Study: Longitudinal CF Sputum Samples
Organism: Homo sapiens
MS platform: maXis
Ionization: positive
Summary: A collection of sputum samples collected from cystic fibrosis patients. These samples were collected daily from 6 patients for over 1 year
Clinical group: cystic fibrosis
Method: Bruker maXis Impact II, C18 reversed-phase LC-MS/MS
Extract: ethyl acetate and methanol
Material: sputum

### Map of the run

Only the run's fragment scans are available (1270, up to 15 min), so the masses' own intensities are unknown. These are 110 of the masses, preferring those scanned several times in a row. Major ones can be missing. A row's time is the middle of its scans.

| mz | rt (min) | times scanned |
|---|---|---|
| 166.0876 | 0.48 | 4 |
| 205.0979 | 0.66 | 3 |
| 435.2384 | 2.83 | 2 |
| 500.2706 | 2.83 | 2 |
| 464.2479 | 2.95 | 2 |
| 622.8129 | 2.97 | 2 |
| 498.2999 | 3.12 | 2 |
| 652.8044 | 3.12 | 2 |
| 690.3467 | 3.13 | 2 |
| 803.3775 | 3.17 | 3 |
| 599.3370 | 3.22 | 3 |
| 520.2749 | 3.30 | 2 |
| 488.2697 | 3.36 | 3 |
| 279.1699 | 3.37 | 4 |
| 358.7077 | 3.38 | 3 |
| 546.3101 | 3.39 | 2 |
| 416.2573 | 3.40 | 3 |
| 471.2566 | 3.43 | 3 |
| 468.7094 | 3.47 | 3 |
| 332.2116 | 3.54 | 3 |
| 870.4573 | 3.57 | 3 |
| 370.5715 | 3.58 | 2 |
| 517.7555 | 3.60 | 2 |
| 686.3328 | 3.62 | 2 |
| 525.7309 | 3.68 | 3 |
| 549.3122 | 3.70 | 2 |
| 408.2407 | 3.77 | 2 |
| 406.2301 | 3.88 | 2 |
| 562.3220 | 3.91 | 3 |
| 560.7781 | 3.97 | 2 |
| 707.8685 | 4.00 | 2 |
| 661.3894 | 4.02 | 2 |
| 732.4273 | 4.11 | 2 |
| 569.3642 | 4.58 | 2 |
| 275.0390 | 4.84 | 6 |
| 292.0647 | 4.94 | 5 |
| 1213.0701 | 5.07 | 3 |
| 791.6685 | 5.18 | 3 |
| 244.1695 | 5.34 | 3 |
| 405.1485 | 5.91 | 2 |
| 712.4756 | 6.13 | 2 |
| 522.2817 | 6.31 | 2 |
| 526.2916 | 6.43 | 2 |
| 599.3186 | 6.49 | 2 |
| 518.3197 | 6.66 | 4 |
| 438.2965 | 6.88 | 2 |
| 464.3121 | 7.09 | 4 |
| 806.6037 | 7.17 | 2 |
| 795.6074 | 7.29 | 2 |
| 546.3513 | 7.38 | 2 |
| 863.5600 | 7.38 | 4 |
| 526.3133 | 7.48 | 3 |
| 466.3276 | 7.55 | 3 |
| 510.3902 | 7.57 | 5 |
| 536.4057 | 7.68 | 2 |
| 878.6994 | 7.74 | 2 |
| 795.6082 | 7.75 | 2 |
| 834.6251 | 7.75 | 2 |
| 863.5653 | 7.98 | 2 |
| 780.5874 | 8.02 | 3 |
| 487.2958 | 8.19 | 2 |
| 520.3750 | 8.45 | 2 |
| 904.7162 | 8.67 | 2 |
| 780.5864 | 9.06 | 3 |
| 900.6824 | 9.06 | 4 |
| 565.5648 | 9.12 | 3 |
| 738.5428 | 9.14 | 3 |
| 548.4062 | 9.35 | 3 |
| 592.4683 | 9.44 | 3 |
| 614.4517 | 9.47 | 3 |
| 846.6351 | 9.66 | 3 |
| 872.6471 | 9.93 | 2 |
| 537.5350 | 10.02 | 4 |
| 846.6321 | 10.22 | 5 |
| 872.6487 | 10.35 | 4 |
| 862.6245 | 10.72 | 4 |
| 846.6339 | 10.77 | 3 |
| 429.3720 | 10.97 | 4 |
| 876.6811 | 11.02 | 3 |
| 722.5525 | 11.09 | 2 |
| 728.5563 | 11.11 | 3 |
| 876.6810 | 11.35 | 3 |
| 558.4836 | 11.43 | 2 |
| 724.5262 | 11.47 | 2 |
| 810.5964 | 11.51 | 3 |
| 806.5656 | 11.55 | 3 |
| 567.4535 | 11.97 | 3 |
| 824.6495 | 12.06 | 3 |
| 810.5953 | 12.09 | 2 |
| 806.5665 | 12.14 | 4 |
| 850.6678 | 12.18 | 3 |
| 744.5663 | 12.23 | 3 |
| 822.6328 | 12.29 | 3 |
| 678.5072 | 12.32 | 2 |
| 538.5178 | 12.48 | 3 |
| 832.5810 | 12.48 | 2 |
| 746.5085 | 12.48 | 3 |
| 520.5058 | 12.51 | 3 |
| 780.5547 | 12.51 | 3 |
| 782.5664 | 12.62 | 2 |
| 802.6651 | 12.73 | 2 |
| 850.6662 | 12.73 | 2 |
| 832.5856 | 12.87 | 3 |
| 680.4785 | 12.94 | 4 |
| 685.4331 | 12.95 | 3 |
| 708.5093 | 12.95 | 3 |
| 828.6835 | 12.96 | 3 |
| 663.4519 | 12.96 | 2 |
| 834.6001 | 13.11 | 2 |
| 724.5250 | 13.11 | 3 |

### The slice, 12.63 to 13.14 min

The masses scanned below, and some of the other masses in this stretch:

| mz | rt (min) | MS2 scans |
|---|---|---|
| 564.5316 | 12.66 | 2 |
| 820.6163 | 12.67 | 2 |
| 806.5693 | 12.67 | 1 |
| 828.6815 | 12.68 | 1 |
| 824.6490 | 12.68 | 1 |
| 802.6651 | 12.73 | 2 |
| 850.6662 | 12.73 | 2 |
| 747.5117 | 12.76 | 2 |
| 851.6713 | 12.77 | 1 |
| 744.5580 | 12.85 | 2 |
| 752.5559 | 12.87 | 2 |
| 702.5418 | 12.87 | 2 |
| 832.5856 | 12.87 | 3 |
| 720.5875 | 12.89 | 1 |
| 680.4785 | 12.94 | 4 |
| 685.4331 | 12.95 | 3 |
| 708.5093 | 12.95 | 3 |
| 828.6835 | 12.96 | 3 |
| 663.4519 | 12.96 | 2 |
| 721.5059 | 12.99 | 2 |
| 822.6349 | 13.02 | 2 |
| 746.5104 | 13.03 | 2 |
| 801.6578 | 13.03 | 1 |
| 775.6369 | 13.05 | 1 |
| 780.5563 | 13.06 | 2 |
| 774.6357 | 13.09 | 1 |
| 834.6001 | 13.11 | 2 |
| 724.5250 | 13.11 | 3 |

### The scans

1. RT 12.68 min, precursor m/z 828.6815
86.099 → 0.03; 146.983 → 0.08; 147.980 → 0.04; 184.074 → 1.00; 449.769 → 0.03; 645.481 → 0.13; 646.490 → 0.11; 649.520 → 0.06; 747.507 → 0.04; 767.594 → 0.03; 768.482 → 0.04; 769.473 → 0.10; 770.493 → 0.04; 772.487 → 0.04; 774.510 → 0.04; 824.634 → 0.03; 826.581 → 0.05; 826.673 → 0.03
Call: C48H95NO7P+; most likely C48H94NO7P as [M+H]+. No structure assigned.
Annotated peaks: 184.074 C5H15NO4P+; 649.520 C36H74O7P+

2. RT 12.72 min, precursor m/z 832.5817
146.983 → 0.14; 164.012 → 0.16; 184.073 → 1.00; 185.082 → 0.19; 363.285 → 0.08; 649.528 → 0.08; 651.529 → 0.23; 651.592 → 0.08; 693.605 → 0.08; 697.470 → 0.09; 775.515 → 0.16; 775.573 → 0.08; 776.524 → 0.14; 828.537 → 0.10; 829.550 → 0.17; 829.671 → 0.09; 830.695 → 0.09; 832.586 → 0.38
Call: C48H83NO8P+; most likely C48H82NO8P as [M+H]+. No structure assigned.
Annotated peaks: 164.012 C4H7NO4P+; 184.073 C5H15NO4P+; 651.592 C41H79O5+; 775.515 C44H74NO8P+•; 776.524 C44H75NO8P+ (C4H8 lost); 832.586 C48H83NO8P+ (precursor)

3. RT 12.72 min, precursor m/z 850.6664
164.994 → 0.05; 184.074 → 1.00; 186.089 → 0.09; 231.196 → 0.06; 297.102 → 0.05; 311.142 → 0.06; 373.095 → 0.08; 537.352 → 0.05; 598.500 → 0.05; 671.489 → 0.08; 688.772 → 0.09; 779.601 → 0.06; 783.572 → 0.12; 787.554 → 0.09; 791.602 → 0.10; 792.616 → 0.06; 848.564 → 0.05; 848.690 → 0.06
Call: Appears at about the same time as scan 1, and together they fit one molecule, C48H94NO7P, as [M+H]+ there and [M+Na]+ here. From this scan alone: Likely the lipid PC O-42:5 (C50H92NO7P, [M+H]+).
Annotated peaks: 184.074 C5H15NO4P+; 186.089 C5H17NO4P+; 231.196 C13H27O3+; 311.142 C16H24O4P+

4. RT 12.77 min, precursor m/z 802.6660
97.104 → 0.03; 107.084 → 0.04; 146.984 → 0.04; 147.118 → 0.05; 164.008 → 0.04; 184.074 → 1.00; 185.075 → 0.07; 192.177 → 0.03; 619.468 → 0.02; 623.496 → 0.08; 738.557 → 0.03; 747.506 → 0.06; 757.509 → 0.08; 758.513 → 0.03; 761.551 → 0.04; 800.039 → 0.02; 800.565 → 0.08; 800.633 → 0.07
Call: Likely the lipid PC O-38:1 (C46H92NO7P, [M+H]+).
Annotated peaks: 147.118 C11H15+; 184.074 C5H15NO4P+

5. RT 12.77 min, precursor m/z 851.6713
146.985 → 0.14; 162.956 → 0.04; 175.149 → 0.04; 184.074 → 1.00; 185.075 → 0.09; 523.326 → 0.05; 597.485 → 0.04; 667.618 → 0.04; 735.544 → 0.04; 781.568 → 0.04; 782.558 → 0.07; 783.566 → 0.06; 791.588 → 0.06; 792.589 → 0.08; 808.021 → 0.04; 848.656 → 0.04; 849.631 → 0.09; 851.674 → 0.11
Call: Tentatively the lipid PC O-42:5 (C50H92NO7P, [M+H]+). The selected precursor is its M+1 isotope peak.

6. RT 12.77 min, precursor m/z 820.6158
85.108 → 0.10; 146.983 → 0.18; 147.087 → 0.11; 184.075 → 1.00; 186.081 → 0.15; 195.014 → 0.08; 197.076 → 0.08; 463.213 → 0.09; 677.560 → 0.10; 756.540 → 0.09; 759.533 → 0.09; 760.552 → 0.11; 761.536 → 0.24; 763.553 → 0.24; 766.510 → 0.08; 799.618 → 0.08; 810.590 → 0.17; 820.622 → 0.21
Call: Best ion formula, uncertain: C48H87NO7P+. This scan alone may not settle the call.

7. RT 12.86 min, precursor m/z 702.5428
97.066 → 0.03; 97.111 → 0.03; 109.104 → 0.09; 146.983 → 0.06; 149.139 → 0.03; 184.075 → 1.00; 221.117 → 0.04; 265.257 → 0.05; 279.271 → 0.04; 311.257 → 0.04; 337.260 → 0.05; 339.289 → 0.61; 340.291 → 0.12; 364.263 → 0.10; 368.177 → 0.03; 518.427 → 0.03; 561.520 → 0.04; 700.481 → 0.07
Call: Ion formula C39H77NO7P+; adduct and structure open. This scan alone may not settle the call.
Annotated peaks: 184.075 C12H10NO+; 339.289 C21H39O3+

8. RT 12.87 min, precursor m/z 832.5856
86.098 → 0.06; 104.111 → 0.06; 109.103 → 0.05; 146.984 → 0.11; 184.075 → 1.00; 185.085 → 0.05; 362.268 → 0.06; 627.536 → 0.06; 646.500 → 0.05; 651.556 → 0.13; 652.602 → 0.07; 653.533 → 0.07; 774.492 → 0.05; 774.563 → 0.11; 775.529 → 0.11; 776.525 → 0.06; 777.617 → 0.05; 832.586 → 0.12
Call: Likely the lipid PC 40:7 (C48H82NO8P, [M+H]+). This scan alone may not settle the call.
Annotated peaks: 146.984 C4H4O4P+; 184.075 C12H10NO+; 362.268 C22H36NO3+; 627.536 C41H71O4+; 652.602 C44H78NO2+; 653.533 C46H69O2+; 775.529 C45H76O8P+ (C3H7N lost); 776.525 C44H75NO8P+ (C4H8 lost); 832.586 C48H83NO8P+ (precursor)

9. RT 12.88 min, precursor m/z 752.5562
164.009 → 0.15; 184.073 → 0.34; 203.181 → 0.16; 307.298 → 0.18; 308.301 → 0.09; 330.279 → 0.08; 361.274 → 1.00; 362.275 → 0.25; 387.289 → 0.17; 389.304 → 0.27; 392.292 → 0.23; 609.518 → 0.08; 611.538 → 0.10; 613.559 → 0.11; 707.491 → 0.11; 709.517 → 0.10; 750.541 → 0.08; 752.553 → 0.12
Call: Ion formula C43H79NO7P+; adduct and structure open. Class: Glycerophospholipids.
Annotated peaks: 184.073 C5H15NO4P+; 330.279 C22H36NO+; 361.274 C23H37O3+; 387.289 C25H39O3+; 389.304 C25H41O3+; 392.292 C20H43NO4P+; 611.538 C41H71O3+; 709.517 C41H74O7P+ (C2H5N lost); 752.553 C43H79NO7P+ (precursor)

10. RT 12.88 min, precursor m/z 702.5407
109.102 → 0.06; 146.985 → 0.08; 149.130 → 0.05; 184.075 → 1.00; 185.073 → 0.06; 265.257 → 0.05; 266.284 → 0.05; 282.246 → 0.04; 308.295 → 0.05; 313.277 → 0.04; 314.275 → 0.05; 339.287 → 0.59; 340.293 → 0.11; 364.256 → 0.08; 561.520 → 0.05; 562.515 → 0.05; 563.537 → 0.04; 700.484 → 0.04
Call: Ion formula C39H77NO7P+; adduct and structure open. This scan alone may not settle the call.
Annotated peaks: 109.102 C8H13+; 146.985 C4H4O4P+; 184.075 C12H10NO+; 266.284 C18H36N+; 308.295 C20H38NO+

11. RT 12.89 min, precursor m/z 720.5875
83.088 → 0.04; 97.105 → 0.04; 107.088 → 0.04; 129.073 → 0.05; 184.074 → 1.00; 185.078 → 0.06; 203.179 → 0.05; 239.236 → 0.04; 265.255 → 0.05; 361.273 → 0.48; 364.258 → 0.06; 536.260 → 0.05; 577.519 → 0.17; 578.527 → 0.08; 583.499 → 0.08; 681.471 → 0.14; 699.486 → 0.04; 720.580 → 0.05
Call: Lipid: PC O-32:0 (C40H82NO7P, [M+H]+). Sum composition; the individual chains are not resolved.
Annotated peaks: 184.074 C5H15NO4P+; 203.179 C15H23+; 361.273 C23H37O3+; 577.519 C37H69O4+; 578.527 C33H73NO4P+

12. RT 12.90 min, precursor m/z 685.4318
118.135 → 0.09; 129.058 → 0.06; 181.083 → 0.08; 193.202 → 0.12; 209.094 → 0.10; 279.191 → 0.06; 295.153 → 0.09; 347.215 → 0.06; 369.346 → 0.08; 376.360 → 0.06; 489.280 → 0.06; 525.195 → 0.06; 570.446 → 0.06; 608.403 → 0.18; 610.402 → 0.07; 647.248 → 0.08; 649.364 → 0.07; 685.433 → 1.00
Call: Best ion formula, uncertain: C42H63NaO4P+. This ion alone may not settle the call.

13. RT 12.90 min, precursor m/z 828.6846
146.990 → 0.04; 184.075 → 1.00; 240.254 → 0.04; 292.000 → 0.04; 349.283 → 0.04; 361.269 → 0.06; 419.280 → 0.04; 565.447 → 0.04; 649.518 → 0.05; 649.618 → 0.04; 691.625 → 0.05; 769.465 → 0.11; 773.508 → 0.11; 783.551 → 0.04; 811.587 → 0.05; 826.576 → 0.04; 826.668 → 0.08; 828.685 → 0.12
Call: Tentatively the lipid PC O-40:2 (C48H94NO7P, [M+H]+). This scan alone may not settle the call.
Annotated peaks: 184.075 C12H10NO+; 649.518 C36H74O7P+; 828.685 C48H95NO7P+ (precursor)

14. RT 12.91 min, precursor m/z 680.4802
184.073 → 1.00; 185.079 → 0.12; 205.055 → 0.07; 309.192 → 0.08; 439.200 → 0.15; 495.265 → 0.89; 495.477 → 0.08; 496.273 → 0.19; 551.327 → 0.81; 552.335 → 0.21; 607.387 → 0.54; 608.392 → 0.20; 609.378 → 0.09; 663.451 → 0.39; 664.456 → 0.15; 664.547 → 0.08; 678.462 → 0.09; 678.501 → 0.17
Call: Ion formula C42H67NO4P+; adduct and structure open.

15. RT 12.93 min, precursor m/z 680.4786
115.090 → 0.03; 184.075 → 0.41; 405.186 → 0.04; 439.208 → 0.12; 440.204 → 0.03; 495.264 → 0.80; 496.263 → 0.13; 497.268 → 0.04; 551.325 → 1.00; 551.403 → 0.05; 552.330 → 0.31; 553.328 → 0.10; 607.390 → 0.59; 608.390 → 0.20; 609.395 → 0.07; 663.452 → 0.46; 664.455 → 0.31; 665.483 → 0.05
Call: Best ion formula, uncertain: C42H67NO4P+.

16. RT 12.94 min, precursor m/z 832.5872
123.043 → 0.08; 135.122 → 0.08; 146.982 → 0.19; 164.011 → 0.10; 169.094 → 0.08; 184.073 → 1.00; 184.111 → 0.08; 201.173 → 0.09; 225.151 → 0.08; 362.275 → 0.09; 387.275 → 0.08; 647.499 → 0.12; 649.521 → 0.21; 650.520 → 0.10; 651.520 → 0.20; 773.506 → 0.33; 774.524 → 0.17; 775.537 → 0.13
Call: Likely the lipid PC 40:7 (C48H82NO8P, [M+H]+). This scan alone may not settle the call.
Annotated peaks: 123.043 C7H7O2+; 164.011 C4H7NO4P+; 184.073 C5H15NO4P+; 649.521 C43H69O4+

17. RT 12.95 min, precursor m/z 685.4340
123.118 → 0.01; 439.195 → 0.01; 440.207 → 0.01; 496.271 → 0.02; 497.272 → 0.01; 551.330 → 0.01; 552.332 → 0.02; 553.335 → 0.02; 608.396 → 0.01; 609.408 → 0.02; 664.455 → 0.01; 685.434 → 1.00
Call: Best ion formula, uncertain: C42H63NaO4P+. This ion alone may not settle the call.
Annotated peaks: 440.207 C24H34NaO4P+•; 496.271 C28H42NaO4P+•; 551.330 C34H48O4P+; 552.332 C32H50NaO4P+•; 608.396 C36H58NaO4P+•; 609.408 C38H58O4P+ (C4H5Na lost); 685.434 C42H63NaO4P+ (precursor)

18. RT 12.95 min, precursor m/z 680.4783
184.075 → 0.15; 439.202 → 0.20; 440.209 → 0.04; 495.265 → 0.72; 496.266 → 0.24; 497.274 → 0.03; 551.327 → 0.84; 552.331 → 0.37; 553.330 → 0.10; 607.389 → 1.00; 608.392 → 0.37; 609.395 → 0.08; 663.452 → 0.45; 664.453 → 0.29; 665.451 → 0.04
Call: Likely Tris(2,4-di-tert-butylphenyl)phosphate, CC(C)(C)c1ccc(OP(=O)(Oc2ccc(C(C)(C)C)cc2C(C)(C)C)Oc2ccc(C(C)(C)C)cc2C(C)(C)C)c(C(C)(C)C)c1 or a close isomer (C42H63O4P, [M+NH4]+).
Annotated peaks: 439.202 C26H32O4P+; 495.265 C30H40O4P+; 551.327 C34H48O4P+; 553.330 C33H48NO4P+•; 607.389 C38H56O4P+ (C4H11N lost); 663.452 C42H64O4P+ (NH3 lost)
Possible structures for C42H63O4P [M+NH4]+ (probability): Tris(2,4-di-tert-butylphenyl)phosphate, CC(C)(C)c1ccc(OP(=O)(Oc2ccc(C(C)(C)C)cc2C(C)(C)C)Oc2ccc(C(C)(C)C)cc2C(C)(C)C)c(C(C)(C)C)c1, p=0.40; not listed, p=0.60

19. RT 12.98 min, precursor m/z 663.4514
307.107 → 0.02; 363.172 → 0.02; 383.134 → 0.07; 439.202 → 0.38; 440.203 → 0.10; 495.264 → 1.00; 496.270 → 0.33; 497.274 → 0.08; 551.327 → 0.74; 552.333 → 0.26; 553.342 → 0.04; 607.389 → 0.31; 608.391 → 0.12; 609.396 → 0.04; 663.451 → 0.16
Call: Appears at about the same time as scan 18, and together they fit one molecule, C42H63O4P, as [M+NH4]+ there and [M+H]+ here. Neutral formula C42H63O4P ([M+H]+); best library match Tris(2,4-di-tert-butylphenyl)phosphate, SMILES CC(C)(C)c1ccc(OP(=O)(Oc2ccc(C(C)(C)C)cc2C(C)(C)C)Oc2ccc(C(C)(C)C)cc2C(C)(C)C)c(C(C)(C)C)c1.
Annotated peaks: 439.202 C26H32O4P+; 495.264 C30H40O4P+; 551.327 C34H48O4P+; 663.451 C42H64O4P+ (precursor)

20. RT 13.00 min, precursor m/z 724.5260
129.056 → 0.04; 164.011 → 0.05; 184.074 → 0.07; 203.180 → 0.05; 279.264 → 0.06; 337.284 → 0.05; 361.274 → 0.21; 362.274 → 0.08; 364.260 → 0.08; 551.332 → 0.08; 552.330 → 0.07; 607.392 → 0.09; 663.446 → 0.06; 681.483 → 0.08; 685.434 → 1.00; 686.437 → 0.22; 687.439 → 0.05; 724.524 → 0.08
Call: Best ion formula, uncertain: C39H76NNaO7P+. This scan alone may not settle the call. Much of the strong signal is not assigned to this ion.

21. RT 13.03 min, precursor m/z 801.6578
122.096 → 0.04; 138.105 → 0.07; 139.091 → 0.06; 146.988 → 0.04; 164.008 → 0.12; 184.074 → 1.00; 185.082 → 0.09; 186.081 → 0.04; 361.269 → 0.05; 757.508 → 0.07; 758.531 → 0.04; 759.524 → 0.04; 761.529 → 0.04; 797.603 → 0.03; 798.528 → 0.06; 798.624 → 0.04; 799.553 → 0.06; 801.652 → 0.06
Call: Tentatively the lipid PC O-38:2 (C46H90NO7P, [M+H]+). The selected precursor is its M+1 isotope peak.

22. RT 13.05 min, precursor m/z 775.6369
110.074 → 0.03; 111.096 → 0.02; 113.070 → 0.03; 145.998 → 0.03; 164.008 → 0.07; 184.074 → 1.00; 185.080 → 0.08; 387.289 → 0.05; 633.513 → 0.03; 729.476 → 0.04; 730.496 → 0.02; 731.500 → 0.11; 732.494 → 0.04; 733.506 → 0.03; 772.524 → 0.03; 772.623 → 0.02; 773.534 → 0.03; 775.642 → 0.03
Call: Tentatively the lipid PC O-36:1 (C44H88NO7P, [M+H]+). The selected precursor is its M+1 isotope peak.

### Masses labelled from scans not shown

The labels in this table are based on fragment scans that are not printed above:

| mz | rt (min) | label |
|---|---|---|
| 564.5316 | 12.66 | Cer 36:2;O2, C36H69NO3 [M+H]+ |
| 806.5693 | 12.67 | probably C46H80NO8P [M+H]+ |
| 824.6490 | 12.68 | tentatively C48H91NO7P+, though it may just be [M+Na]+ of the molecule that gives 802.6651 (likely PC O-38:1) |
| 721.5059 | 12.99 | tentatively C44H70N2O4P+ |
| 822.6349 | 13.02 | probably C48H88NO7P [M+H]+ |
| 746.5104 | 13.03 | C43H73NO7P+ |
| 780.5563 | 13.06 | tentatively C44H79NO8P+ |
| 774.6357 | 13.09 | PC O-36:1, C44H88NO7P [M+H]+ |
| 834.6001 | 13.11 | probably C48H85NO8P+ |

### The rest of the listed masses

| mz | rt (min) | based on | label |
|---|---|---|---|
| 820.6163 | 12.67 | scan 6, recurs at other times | tentatively C48H87NO7P+ (perhaps background, or a peak's tail) |
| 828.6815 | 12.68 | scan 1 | probably C48H94NO7P [M+H]+ |
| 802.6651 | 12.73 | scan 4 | likely PC O-38:1, C46H92NO7P [M+H]+ |
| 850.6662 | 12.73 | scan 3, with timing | likely PC O-42:5, C50H92NO7P [M+H]+, though it may just be [M+Na]+ of the molecule that gives 828.6815 (C48H94NO7P) |
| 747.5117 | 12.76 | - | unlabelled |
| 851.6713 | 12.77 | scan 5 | perhaps an isotope peak of C50H93NO7P+ |
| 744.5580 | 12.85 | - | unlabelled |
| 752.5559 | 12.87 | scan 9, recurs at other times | C43H79NO7P+ (perhaps background, or a peak's tail) |
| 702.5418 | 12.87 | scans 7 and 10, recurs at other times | probably C39H77NO7P+ (perhaps background, or a peak's tail) |
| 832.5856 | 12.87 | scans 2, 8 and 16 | likely PC 40:7, C48H82NO8P [M+H]+ |
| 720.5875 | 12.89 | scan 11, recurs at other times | PC O-32:0, C40H82NO7P [M+H]+ (perhaps background, or a peak's tail) |
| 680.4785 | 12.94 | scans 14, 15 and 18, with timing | probably [M+NH4]+ of the molecule that gives 663.4519 (putatively Tris(2,4-di-tert-butylphenyl)phosphate), usually a lab contaminant |
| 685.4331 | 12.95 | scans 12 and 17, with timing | probably [M+Na]+ of the molecule that gives 663.4519 (putatively Tris(2,4-di-tert-butylphenyl)phosphate), usually a lab contaminant |
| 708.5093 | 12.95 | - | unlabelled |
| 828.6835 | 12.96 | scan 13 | tentatively PC O-40:2, C48H94NO7P [M+H]+ |
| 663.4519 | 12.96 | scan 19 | putatively Tris(2,4-di-tert-butylphenyl)phosphate, C42H63O4P [M+H]+, usually a lab contaminant |
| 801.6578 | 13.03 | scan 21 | perhaps an isotope peak of C46H91NO7P+ |
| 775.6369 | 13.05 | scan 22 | perhaps an isotope peak of C44H89NO7P+ |
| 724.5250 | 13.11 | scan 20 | tentatively C39H76NNaO7P+ (the spectrum may be mixed) |

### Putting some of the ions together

- At 12.96 min, 3 masses probably come from one molecule, putatively Tris(2,4-di-tert-butylphenyl)phosphate (C42H63O4P), usually a lab contaminant: 663.4519 [M+H]+, 685.4331 [M+Na]+ and 680.4785 [M+NH4]+.